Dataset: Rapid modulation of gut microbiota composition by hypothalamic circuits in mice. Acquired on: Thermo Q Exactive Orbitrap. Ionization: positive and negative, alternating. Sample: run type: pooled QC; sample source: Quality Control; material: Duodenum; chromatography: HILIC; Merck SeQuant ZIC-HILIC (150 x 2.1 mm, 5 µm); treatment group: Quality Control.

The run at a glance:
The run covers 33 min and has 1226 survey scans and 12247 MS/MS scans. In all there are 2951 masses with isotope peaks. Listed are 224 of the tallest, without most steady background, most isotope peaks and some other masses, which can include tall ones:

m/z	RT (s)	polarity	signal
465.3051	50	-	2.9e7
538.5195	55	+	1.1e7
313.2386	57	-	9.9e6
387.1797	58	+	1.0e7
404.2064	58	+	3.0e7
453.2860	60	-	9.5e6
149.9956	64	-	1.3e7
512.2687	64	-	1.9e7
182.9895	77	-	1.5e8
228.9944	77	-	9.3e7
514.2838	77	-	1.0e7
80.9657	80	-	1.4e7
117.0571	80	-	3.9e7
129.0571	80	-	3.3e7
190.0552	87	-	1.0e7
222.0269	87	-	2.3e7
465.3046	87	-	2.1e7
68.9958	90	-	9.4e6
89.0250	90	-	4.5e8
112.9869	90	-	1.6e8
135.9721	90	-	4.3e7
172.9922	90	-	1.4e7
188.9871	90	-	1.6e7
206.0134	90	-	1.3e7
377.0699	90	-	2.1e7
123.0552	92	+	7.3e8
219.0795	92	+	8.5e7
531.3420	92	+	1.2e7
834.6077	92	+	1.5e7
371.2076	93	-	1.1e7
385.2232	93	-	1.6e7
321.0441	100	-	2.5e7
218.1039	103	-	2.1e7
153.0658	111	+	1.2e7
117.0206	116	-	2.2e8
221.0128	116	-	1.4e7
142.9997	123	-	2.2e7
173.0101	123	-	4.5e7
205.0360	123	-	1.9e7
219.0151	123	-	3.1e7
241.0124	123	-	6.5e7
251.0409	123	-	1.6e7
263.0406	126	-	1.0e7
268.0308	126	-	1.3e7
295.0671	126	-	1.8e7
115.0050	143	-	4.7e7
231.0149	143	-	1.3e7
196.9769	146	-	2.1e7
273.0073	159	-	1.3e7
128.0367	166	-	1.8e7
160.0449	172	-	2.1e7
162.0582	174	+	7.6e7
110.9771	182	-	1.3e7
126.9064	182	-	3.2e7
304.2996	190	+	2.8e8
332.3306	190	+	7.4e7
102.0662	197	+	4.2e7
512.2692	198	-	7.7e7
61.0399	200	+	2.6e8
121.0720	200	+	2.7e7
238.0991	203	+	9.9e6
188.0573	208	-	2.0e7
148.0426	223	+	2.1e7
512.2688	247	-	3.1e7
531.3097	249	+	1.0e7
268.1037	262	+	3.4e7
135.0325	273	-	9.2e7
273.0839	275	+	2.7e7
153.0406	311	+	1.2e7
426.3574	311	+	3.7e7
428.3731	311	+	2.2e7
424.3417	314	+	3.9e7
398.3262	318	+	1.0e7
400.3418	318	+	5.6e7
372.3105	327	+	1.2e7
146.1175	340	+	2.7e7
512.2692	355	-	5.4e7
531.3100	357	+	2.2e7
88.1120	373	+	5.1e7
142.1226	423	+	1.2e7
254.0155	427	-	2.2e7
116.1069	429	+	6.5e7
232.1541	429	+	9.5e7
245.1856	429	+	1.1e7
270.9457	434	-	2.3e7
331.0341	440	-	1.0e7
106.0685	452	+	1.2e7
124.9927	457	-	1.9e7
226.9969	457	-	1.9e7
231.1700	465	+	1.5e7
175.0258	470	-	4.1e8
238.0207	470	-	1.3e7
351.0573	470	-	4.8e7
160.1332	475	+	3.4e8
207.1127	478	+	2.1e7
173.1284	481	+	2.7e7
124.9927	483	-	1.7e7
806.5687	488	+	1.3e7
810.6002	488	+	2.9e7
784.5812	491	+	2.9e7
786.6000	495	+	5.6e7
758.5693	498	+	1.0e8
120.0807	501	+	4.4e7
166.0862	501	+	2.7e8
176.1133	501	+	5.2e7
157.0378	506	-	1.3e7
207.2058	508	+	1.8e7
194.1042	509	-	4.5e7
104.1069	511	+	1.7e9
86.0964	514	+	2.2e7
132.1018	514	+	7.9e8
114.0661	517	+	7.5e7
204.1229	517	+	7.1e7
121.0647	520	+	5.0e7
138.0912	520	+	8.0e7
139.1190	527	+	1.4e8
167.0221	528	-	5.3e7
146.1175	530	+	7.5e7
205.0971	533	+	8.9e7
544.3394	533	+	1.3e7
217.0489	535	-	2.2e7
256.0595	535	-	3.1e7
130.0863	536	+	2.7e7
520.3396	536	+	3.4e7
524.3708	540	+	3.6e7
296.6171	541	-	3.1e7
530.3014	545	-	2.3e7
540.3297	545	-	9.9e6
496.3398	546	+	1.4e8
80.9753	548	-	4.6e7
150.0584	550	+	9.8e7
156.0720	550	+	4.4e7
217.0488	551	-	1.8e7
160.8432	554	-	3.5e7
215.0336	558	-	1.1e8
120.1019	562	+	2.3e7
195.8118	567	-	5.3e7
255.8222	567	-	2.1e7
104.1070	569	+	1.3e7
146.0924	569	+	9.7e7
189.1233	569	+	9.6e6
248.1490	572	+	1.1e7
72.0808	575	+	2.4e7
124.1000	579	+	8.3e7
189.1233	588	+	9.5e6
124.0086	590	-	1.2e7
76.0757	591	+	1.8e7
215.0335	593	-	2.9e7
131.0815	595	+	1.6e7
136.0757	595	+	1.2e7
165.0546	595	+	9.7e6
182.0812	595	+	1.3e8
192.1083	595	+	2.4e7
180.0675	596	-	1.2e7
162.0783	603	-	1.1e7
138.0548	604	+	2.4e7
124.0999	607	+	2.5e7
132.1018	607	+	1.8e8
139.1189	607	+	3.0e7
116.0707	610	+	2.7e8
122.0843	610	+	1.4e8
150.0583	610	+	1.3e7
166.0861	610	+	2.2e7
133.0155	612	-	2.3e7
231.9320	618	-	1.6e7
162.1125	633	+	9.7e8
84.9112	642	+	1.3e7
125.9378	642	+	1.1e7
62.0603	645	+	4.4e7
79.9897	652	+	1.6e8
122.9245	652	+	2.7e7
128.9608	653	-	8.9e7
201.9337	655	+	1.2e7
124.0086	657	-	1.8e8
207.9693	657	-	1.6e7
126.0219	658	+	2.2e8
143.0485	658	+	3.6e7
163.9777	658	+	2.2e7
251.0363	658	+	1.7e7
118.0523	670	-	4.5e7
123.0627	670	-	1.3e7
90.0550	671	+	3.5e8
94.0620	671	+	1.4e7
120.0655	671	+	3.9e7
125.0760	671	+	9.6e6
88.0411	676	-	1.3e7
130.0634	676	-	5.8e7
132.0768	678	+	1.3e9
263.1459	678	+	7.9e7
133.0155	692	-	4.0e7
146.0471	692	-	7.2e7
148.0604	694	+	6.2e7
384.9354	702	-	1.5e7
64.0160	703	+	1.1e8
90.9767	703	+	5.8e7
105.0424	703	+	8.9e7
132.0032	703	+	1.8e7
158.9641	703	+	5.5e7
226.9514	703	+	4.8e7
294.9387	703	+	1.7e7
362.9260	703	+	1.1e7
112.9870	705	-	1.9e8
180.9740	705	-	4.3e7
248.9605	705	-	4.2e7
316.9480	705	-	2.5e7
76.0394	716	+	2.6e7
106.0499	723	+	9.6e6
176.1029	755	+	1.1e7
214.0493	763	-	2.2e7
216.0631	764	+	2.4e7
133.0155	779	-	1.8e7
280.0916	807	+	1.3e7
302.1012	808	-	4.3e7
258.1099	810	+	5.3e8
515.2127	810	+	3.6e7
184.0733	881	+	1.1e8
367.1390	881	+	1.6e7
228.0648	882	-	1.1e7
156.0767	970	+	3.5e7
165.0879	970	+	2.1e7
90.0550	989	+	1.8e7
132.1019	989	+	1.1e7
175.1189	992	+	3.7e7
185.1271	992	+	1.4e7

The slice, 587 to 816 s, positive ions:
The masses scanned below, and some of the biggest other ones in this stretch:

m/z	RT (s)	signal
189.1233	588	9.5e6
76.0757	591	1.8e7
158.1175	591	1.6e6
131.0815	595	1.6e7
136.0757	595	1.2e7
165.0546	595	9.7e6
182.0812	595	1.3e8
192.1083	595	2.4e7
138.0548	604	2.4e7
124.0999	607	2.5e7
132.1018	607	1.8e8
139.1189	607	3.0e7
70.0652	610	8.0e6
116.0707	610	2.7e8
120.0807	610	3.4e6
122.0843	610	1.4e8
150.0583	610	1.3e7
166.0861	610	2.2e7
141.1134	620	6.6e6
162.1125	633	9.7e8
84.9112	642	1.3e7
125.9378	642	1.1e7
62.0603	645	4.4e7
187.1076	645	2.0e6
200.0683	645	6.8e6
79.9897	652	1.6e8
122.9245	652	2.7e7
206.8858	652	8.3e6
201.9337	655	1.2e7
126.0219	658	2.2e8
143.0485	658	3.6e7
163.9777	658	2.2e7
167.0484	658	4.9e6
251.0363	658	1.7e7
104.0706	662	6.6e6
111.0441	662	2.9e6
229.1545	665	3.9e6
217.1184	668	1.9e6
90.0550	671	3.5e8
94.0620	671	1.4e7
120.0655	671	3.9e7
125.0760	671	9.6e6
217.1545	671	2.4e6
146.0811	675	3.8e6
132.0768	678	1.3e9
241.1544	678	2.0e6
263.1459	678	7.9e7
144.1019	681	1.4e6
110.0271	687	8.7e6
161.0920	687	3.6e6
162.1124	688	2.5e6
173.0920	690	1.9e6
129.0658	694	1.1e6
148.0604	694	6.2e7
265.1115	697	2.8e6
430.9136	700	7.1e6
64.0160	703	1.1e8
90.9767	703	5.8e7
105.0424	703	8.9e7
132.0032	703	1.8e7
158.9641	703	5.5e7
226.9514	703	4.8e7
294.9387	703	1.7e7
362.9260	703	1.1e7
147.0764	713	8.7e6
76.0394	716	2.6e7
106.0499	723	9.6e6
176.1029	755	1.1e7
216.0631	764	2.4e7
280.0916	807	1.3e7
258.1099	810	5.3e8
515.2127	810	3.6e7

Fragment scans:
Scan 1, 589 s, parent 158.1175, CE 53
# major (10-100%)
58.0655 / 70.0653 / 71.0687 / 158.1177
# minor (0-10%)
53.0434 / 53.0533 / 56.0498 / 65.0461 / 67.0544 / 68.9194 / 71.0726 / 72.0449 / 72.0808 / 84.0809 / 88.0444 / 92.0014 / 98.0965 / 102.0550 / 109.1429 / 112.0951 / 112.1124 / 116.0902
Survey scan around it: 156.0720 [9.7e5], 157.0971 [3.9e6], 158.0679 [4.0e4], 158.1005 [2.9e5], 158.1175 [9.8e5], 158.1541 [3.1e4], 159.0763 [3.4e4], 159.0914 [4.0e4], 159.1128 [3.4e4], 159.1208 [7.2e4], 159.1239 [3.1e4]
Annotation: The ion is C8H16NO2+.
Peak formulas, by exact mass: 56.0498: C3H6N+; 58.0655: C3H8N+; 67.0544: C5H7+ loss of C3H9NO2; 70.0653: C4H8N+ loss of C4H8O2; 72.0449: C3H6NO+ loss of C5H10O; 72.0808: C4H10N+ loss of C4H6O2; 84.0809: C5H10N+ loss of C3H6O2; 98.0965: C6H12N+ loss of C2H4O2; 102.0550: C4H8NO2+ loss of C4H8; 112.1124: C7H14N+ loss of CH2O2; 158.1177: precursor

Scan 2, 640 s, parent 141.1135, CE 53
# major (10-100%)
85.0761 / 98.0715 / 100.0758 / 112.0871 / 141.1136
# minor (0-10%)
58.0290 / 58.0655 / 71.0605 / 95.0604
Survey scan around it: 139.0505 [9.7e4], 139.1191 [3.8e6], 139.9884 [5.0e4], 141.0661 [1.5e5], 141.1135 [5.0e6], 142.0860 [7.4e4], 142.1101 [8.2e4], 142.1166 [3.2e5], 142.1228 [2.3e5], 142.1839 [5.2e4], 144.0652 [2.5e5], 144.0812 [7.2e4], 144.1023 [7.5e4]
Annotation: The ion is C6H13N4+. Likely class: Diazinanes.
Peak formulas, by exact mass: 58.0655: C3H8N+ loss of C3H5N3; 71.0605: C3H7N2+ loss of C3H6N2; 85.0761: C4H9N2+ loss of C2H4N2; 95.0604: C5H7N2+ loss of CH6N2; 98.0715: C4H8N3+ loss of C2H5N; 112.0871: C5H10N3+ loss of CH3N; 141.1136: precursor

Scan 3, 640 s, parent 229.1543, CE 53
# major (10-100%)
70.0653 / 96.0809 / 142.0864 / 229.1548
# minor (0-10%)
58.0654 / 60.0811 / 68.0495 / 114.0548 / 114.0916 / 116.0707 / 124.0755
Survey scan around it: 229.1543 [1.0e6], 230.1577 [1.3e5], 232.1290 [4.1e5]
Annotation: The ion is C11H21N2O3+. Likely class: Carboxylic acids and derivatives.
Peak formulas, by exact mass: 58.0654: C3H8N+; 60.0811: C3H10N+; 70.0653: C4H8N+; 96.0809: C6H10N+; 116.0707: C5H10NO2+; 142.0864: C7H12NO2+ loss of C4H9NO; 229.1548: precursor

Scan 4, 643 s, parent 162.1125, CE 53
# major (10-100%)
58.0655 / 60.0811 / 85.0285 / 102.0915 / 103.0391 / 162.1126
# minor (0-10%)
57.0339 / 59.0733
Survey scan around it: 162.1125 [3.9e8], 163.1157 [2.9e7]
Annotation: The ion is C7H16NO3+. Likely class: Organonitrogen compounds.
Peak formulas, by exact mass: 57.0339: C3H5O+; 58.0655: C3H8N+; 60.0811: C3H10N+; 85.0285: C4H5O2+; 102.0915: C5H12NO+ loss of C2H4O2; 103.0391: C4H7O3+ loss of C3H9N; 162.1126: precursor

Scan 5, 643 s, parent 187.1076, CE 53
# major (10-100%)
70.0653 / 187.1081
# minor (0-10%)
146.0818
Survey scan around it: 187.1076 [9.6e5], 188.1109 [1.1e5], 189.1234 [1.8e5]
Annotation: Ion C8H15N2O3+, likely [M+H]+ of C8H14N2O3; structure open.
Ranked candidates for C8H14N2O3 [M+H]+: H-pro-ala-oh, CC(NC(=O)C1CCCN1)C(=O)O 0.12; none of these 0.88
Peak formulas, by exact mass: 70.0653: C4H8N+; 146.0818: C6H12NO3+ loss of C2H3N; 187.1081: precursor

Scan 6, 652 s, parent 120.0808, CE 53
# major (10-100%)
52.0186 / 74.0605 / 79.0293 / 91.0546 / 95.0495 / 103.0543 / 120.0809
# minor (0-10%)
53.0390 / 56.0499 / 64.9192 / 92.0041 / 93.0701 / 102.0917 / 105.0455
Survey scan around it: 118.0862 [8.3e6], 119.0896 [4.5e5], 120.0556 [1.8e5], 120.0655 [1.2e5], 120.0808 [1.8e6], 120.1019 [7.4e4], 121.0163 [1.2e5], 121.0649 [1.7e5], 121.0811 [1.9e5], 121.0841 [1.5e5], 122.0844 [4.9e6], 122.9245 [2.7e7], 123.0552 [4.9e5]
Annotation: The ion is C8H10N+. Possibly formed in the source.
Peak formulas, by exact mass: 52.0186: C3H2N+ loss of C5H8; 53.0390: C4H5+ loss of C4H5N; 56.0499: C3H6N+ loss of C5H4; 91.0546: C7H7+ loss of CH3N; 93.0701: C7H9+ loss of HCN; 103.0543: C8H7+ loss of NH3; 120.0809: precursor

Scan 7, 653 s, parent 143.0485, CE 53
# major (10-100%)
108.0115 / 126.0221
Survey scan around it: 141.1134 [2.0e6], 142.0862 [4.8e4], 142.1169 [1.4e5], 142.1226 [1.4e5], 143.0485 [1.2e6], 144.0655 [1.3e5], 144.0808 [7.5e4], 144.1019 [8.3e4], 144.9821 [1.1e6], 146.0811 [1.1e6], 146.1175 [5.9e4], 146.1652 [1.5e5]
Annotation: [M+NH4]+ of C2H7NO3S, probably Taurine, NCCS(=O)(=O)O.
Ranked candidates for C2H7NO3S [M+NH4]+: Taurine, NCCS(=O)(=O)O 0.78; none of these 0.22
Peak formulas, by exact mass: 108.0115: C2H6NO2S+ loss of H2O + NH3; 126.0221: C2H8NO3S+ loss of NH3

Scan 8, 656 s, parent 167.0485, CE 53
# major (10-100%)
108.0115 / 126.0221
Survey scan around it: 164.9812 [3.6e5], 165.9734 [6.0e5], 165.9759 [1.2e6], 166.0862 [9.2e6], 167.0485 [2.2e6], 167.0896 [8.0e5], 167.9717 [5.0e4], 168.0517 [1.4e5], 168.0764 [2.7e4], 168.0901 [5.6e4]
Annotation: The ion is C4H11N2O3S+. Likely class: Organic sulfonic acids and derivatives.
Peak formulas, by exact mass: 108.0115: C2H6NO2S+ loss of C2H5NO; 126.0221: C2H8NO3S+ loss of C2H3N

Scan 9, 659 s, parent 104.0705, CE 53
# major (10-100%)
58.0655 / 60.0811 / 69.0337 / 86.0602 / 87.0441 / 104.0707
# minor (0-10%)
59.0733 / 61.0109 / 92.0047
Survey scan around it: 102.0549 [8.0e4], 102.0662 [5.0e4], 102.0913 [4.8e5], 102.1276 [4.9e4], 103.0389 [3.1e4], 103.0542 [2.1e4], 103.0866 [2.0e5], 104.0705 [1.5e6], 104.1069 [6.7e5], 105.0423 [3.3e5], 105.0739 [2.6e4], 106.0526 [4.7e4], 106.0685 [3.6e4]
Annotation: Ion C4H10NO2+, likely [M+H]+ of C4H9NO2; structure open.
Peak formulas, by exact mass: 58.0655: C3H8N+ loss of CH2O2; 60.0811: C3H10N+ loss of CO2; 69.0337: C4H5O+ loss of H2O + NH3; 86.0602: C4H8NO+ loss of H2O; 87.0441: C4H7O2+ loss of NH3; 104.0707: precursor

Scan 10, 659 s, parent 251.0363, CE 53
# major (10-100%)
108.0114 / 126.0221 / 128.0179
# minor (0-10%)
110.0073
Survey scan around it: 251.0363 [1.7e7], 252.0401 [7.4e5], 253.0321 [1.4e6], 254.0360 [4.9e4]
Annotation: Appears at about the same time as scan 7, and the two masses fit one molecule, C2H7NO3S, as [M+NH4]+ there and [2M+H]+ here. So this ion is probably C4H15N2O6S2+.
Peak formulas, by exact mass: 108.0114: C2H6NO2S+; 126.0221: C2H8NO3S+

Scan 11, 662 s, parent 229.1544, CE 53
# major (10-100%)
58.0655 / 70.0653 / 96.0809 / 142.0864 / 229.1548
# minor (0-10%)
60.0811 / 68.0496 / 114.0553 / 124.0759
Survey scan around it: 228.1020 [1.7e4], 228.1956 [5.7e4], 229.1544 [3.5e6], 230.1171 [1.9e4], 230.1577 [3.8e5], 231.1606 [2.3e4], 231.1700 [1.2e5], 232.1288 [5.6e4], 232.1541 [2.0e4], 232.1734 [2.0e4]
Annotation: The ion is C11H21N2O3+.
Peak formulas, by exact mass: 58.0655: C3H8N+; 60.0811: C3H10N+; 70.0653: C4H8N+; 96.0809: C6H10N+; 114.0553: C5H8NO2+; 124.0759: C7H10NO+; 142.0864: C7H12NO2+ loss of C4H9NO; 229.1548: precursor

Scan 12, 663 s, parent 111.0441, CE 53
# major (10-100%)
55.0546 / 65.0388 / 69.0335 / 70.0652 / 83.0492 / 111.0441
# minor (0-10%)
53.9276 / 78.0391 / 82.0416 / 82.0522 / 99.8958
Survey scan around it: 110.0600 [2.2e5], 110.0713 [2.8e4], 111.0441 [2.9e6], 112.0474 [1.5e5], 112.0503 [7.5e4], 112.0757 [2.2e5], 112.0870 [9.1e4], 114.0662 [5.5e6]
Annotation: Best formula C6H6O2 as [M+H]+; not identified further.
Peak formulas, by exact mass: 55.0546: C4H7+ loss of C2O2; 65.0388: C5H5+ loss of CH2O2; 69.0335: C4H5O+ loss of C2H2O; 83.0492: C5H7O+ loss of CO; 111.0441: precursor

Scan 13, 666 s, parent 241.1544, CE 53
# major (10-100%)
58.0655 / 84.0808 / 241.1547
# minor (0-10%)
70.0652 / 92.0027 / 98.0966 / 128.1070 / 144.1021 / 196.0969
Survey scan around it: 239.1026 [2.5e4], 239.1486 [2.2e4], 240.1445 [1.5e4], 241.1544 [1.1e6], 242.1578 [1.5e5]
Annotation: The ion is C12H21N2O3+.
Peak formulas, by exact mass: 58.0655: C3H8N+; 70.0652: C4H8N+; 84.0808: C5H10N+; 128.1070: C7H14NO+; 196.0969: C10H14NO3+ loss of C2H7N; 241.1547: precursor

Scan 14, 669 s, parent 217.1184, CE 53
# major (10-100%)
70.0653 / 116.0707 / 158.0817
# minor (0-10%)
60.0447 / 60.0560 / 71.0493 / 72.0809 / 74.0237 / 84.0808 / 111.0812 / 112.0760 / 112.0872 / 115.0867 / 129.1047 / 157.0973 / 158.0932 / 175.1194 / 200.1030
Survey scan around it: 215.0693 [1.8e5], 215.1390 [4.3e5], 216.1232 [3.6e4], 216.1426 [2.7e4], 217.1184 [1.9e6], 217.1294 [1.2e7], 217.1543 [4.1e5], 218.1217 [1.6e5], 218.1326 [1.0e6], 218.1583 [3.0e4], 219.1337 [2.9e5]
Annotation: Ion C9H17N2O4+, likely [M+H]+ of C9H16N2O4; structure open.
Ranked candidates for C9H16N2O4 [M+H]+: 2,5-Bis(acetylamino)pentanoic acid, CC(=O)NCCCC(NC(C)=O)C(=O)O 0.27; 5-amino-2-(diacetylamino)pentanoic acid, CC(=O)N(C(C)=O)C(CCCN)C(=O)O 0.04; none of these 0.69
Peak formulas, by exact mass: 70.0653: C4H8N+; 71.0493: C4H7O+; 72.0809: C4H10N+; 74.0237: C2H4NO2+; 84.0808: C5H10N+; 112.0760: C6H10NO+; 115.0867: C5H11N2O+; 116.0707: C5H10NO2+; 157.0973: C7H13N2O2+ loss of C2H4O2; 158.0817: C7H12NO3+ loss of C2H5NO

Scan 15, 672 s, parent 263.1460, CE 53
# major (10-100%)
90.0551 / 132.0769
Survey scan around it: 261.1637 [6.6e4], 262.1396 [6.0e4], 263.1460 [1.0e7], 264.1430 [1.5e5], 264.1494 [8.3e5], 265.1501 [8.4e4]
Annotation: The ion is C8H19N6O4+. Likely class: Carboxylic acids and derivatives.
Peak formulas, by exact mass: 90.0551: C3H8NO2+; 132.0769: C4H10N3O2+

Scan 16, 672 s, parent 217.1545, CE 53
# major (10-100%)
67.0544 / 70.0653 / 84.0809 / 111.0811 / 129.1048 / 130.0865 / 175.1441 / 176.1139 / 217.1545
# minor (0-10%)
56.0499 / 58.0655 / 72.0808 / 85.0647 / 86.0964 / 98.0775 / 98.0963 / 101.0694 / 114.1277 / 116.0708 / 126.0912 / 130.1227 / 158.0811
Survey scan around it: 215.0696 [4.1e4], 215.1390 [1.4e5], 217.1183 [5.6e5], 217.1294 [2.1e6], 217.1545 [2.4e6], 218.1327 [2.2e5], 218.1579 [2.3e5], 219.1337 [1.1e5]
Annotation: Ion C10H21N2O3+, likely [M+H]+ of C10H20N2O3; structure open.
Ranked candidates for C10H20N2O3 [M+H]+: N2-acetyl,N6,N6-dimethyllysine, CC(=O)NC(CCCCN(C)C)C(=O)O 0.48; none of these 0.52
Peak formulas, by exact mass: 56.0499: C3H6N+; 58.0655: C3H8N+; 67.0544: C5H7+; 70.0653: C4H8N+; 84.0809: C5H10N+; 85.0647: C5H9O+; 86.0964: C5H12N+; 111.0811: C7H11O+; 116.0708: C5H10NO2+; 126.0912: C7H12NO+ loss of C3H9NO2; 130.0865: C6H12NO2+ loss of C4H9NO; 130.1227: C7H16NO+ loss of C3H5NO2; 158.0811: C7H12NO3+ loss of C3H9N; 175.1441: C8H19N2O2+ loss of C2H2O; 217.1545: precursor

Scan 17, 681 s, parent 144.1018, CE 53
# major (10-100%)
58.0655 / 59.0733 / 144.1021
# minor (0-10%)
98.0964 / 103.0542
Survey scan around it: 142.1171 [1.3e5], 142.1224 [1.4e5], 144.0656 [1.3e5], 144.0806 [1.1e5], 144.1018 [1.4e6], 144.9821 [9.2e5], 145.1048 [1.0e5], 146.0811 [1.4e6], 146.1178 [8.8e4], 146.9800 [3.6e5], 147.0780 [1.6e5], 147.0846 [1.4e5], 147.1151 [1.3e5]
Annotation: The ion is C7H14NO2+.
Peak formulas, by exact mass: 58.0655: C3H8N+ loss of C4H6O2; 144.1021: precursor

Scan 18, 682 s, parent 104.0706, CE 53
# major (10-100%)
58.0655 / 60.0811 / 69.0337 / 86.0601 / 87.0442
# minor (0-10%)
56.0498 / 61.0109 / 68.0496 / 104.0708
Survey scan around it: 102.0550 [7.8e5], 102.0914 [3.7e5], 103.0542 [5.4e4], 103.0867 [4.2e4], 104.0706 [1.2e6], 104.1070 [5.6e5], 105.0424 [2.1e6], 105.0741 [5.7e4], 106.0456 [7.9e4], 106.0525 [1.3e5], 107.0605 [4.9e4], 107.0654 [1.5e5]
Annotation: [M+H]+ of C4H9NO2. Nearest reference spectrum gamma-Aminobutyric acid, C(N)CCC(=O)O; the fit is partial, so an isomer is as likely. Ambiguous: 3-aminoisobutanoic acid (CC(CN)C(=O)O) fits too.
Peak formulas, by exact mass: 60.0811: C3H10N+ loss of CO2; 68.0496: C4H6N+ loss of 2 H2O; 69.0337: C4H5O+ loss of H2O + NH3; 86.0601: C4H8NO+ loss of H2O; 87.0442: C4H7O2+ loss of NH3; 104.0708: precursor

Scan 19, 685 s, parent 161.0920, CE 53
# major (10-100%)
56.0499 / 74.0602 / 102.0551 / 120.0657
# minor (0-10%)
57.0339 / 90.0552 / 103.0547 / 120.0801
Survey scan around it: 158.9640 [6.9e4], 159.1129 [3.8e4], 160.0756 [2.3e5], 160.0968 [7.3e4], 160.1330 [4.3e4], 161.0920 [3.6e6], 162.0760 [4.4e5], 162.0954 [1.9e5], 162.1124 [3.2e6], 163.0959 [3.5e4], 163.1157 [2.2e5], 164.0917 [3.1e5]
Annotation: The ion is C6H13N2O3+. Likely class: Carboxylic acids and derivatives.
Peak formulas, by exact mass: 56.0499: C3H6N+; 57.0339: C3H5O+; 74.0602: C3H8NO+ loss of C3H5NO2; 90.0552: C3H8NO2+ loss of C3H5NO; 102.0551: C4H8NO2+ loss of C2H5NO; 120.0657: C4H10NO3+ loss of C2H3N

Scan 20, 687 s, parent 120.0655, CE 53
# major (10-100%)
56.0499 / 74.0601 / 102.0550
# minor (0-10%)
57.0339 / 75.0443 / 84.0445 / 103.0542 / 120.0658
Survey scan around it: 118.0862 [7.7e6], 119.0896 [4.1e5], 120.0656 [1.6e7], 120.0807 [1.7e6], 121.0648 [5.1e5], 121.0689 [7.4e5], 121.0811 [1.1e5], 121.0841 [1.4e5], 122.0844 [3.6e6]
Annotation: The ion is C4H10NO3+.
Peak formulas, by exact mass: 56.0499: C3H6N+ loss of CH2O2 + H2O; 57.0339: C3H5O+ loss of CH5NO2; 74.0601: C3H8NO+ loss of CH2O2; 102.0550: C4H8NO2+ loss of H2O; 120.0658: precursor

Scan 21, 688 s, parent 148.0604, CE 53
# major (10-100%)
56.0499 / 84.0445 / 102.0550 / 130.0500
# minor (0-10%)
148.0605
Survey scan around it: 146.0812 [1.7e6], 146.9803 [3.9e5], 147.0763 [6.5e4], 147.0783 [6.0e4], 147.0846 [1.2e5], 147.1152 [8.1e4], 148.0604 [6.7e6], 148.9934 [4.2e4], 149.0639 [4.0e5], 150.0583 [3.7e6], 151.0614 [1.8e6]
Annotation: C5H9NO4, seen as [M+H]+; assigned to glutamic acid, NC(CCC(=O)O)C(=O)O. Likely class: Carboxylic acids and derivatives.
Ranked candidates for C5H9NO4 [M+H]+: glutamic acid, NC(CCC(=O)O)C(=O)O 0.93; none of these 0.07
Peak formulas, by exact mass: 56.0499: C3H6N+ loss of C2H4O4; 84.0445: C4H6NO+ loss of CH2O2 + H2O; 102.0550: C4H8NO2+ loss of CH2O2; 130.0500: C5H8NO3+ loss of H2O; 148.0605: precursor

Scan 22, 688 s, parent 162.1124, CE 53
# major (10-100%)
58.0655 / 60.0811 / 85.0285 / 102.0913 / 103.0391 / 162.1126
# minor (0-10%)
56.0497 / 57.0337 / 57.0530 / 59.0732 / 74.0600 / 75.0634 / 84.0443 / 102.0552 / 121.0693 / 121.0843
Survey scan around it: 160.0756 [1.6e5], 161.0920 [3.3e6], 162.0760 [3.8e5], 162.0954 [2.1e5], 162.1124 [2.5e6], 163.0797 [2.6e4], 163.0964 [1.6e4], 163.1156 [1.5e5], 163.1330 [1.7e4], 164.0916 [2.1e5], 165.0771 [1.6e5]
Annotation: The ion is C7H16NO3+.
Peak formulas, by exact mass: 56.0497: C3H6N+; 57.0337: C3H5O+; 58.0655: C3H8N+; 60.0811: C3H10N+; 74.0600: C3H8NO+ loss of C4H8O2; 84.0443: C4H6NO+; 85.0285: C4H5O2+; 102.0913: C5H12NO+ loss of C2H4O2; 103.0391: C4H7O3+ loss of C3H9N; 162.1126: precursor

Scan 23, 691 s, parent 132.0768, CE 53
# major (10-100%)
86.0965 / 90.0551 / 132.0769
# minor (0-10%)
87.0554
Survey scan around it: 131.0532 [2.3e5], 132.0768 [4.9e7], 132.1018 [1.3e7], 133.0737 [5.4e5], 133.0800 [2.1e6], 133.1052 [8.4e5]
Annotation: C4H9N3O2, seen as [M+H]+. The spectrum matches Creatine, CN(CC(=O)O)C(=N)N (MSI level 2). Compound class: Carboxylic acids and derivatives.
Peak formulas, by exact mass: 87.0554: C3H7N2O+ loss of CH3NO; 90.0551: C3H8NO2+ loss of CH2N2; 132.0769: precursor

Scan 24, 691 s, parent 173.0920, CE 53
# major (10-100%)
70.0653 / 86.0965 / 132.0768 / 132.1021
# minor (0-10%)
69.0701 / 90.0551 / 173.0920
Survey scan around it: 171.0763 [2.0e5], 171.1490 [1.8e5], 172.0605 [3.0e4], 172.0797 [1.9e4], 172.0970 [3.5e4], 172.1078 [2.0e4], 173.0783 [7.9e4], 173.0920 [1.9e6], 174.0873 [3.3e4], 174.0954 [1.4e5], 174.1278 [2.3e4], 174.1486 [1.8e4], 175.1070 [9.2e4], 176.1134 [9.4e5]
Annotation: Ion C7H13N2O3+, likely [M+H]+ of C7H12N2O3; structure open.
Peak formulas, by exact mass: 69.0701: C5H9+; 70.0653: C4H8N+; 86.0965: C5H12N+ loss of C2HNO3; 90.0551: C3H8NO2+ loss of C4H5NO; 173.0920: precursor

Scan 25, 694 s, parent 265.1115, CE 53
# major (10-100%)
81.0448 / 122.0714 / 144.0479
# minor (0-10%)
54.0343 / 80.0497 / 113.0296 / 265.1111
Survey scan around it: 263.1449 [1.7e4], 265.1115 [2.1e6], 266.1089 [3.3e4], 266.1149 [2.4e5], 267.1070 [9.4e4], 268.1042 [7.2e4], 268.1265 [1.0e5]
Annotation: C12H17N4OS, seen as [M]+. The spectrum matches Thiamine, Cc1ncc(C[n+]2csc(CCO)c2C)c(=N)[nH]1 (MSI level 2). (Organoheterocyclic compounds > Diazines).
Peak formulas, by exact mass: 54.0343: C3H4N+; 80.0497: C5H6N+; 81.0448: C4H5N2+; 122.0714: C6H8N3+ from *Cc1cnc(C)[nH]c1=N; 144.0479: C6H10NOS+; 265.1111: precursor

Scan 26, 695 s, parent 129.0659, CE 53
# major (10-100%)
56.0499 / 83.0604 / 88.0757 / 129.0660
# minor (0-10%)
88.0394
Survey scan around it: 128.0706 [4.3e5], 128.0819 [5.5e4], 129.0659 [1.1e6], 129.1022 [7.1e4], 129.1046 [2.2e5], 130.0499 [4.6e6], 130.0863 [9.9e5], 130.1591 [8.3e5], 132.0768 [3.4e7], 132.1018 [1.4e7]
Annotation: Ion C5H9N2O2+, likely [M+H]+ of C5H8N2O2; structure open. Likely class: Carboxylic acids and derivatives.
Ranked candidates for C5H8N2O2 [M+H]+: 1,2,5,6-tetrahydropyrimidine-6-carboxylic acid, O=C(O)C1CC=NCN1 0.08; 2-methyl-4,5-dihydro-1H-imidazole-5-carboxylic acid, CC1=NCC(C(=O)O)N1 0.06; none of these 0.86
Peak formulas, by exact mass: 56.0499: C3H6N+ loss of C2H3NO2; 83.0604: C4H7N2+ loss of CH2O2; 129.0660: precursor

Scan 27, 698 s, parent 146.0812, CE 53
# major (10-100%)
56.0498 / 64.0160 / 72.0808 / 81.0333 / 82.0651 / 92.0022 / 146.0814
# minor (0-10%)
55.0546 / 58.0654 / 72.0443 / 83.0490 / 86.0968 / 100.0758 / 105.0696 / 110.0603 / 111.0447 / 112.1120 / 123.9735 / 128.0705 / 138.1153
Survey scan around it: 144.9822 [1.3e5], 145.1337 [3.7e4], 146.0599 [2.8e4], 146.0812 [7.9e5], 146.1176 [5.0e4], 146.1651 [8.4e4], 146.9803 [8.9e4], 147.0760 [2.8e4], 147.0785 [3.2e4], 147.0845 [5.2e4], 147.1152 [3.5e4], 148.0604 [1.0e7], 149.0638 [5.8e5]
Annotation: Ion C6H12NO3+, likely [M+H]+ of C6H11NO3; structure open.
Peak formulas, by exact mass: 55.0546: C4H7+ loss of C2H5NO3; 56.0498: C3H6N+ loss of C3H6O3; 72.0443: C3H6NO+ loss of C3H6O2; 72.0808: C4H10N+ loss of C2H2O3; 81.0333: C5H5O+; 82.0651: C5H8N+ loss of CH2O2 + H2O; 83.0490: C5H7O+ loss of CH5NO2; 100.0758: C5H10NO+ loss of CH2O2; 110.0603: C6H8NO+ loss of 2 H2O; 111.0447: C6H7O2+ loss of H2O + NH3; 128.0705: C6H10NO2+ loss of H2O; 146.0814: precursor

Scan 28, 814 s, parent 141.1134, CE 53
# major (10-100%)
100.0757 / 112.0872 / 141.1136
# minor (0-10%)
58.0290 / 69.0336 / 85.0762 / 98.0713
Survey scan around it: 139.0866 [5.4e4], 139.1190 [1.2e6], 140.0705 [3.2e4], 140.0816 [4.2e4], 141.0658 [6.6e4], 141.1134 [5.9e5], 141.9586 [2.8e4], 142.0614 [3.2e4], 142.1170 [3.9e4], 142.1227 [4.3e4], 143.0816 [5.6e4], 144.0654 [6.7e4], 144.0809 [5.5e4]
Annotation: The ion is C6H13N4+.

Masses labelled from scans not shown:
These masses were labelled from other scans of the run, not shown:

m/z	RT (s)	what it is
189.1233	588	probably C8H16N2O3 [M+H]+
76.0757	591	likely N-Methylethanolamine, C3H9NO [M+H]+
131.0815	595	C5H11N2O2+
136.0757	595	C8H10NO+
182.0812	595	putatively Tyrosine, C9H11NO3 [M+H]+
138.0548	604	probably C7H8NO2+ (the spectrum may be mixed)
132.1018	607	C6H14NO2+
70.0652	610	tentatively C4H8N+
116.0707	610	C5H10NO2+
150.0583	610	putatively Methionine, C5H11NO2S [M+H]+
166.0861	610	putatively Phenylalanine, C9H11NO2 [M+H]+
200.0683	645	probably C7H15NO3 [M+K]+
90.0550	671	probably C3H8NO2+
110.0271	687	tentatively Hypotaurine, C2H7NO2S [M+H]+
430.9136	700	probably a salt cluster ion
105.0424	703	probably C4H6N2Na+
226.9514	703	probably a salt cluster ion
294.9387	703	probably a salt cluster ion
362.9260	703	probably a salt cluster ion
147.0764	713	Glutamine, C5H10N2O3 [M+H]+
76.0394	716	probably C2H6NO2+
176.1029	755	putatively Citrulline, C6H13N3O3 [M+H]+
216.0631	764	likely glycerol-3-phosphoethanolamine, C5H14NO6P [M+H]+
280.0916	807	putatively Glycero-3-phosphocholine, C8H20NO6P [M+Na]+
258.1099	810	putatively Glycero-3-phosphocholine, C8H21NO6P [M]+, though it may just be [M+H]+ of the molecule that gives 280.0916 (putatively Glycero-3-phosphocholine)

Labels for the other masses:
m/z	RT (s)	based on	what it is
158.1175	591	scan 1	C8H16NO2+
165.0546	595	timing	probably [M+H-NH3]+ of the molecule that gives 182.0812 (putatively Tyrosine)
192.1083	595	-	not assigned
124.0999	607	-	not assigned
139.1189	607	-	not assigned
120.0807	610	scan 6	C8H10N+
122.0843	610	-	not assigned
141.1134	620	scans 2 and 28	C6H13N4+
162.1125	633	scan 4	C7H16NO3+
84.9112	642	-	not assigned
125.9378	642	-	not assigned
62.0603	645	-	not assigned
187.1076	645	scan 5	probably C8H14N2O3 [M+H]+
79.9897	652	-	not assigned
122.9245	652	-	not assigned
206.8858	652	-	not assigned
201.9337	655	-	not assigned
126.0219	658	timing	probably [M+H]+ of the molecule that gives 143.0485 (likely Taurine)
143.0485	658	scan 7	likely Taurine, C2H7NO3S [M+NH4]+
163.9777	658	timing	probably [M+K]+ of the molecule that gives 143.0485 (likely Taurine)
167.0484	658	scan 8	C4H11N2O3S+
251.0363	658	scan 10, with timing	probably [2M+H]+ of the molecule that gives 143.0485 (likely Taurine)
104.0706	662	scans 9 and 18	tentatively gamma-Aminobutyric acid or an isomer, C4H9NO2 [M+H]+
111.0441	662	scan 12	probably C6H6O2 [M+H]+
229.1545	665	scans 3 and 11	C11H21N2O3+
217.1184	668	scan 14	probably C9H16N2O4 [M+H]+
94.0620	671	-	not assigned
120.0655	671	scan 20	C4H10NO3+
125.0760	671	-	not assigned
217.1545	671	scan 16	probably C10H20N2O3 [M+H]+
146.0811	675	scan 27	probably C6H11NO3 [M+H]+
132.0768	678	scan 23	putatively Creatine, C4H9N3O2 [M+H]+
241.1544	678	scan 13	C12H21N2O3+
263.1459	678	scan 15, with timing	probably [2M+H]+ of the molecule that gives 132.0768 (putatively Creatine)
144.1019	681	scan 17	C7H14NO2+
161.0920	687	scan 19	C6H13N2O3+
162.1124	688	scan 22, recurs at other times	C7H16NO3+ (perhaps background, or a peak's tail)
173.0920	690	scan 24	probably C7H12N2O3 [M+H]+
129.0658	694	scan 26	probably C5H8N2O2 [M+H]+
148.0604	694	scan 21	glutamic acid, C5H9NO4 [M+H]+
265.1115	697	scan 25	putatively Thiamine, C12H17N4OS [M]+
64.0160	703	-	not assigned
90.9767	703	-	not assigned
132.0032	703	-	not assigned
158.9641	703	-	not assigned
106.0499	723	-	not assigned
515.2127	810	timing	probably [2M+H]+ of the molecule that gives 280.0916 (putatively Glycero-3-phosphocholine)

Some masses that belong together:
- At 595 s, 2 masses probably come from one molecule, putatively Tyrosine (C9H11NO3): 182.0812 [M+H]+ and 165.0546 [M+H-NH3]+.
- At 658 s, 4 masses probably come from one molecule, likely Taurine (C2H7NO3S): 143.0485 [M+NH4]+, 126.0219 [M+H]+, 163.9777 [M+K]+ and 251.0363 [2M+H]+.
- At 678 s, 2 masses probably come from one molecule, putatively Creatine (C4H9N3O2): 132.0768 [M+H]+ and 263.1459 [2M+H]+.
- At 807 s, 2 masses probably come from one molecule, putatively Glycero-3-phosphocholine (C8H20NO6P): 280.0916 [M+Na]+ and 515.2127 [2M+H]+.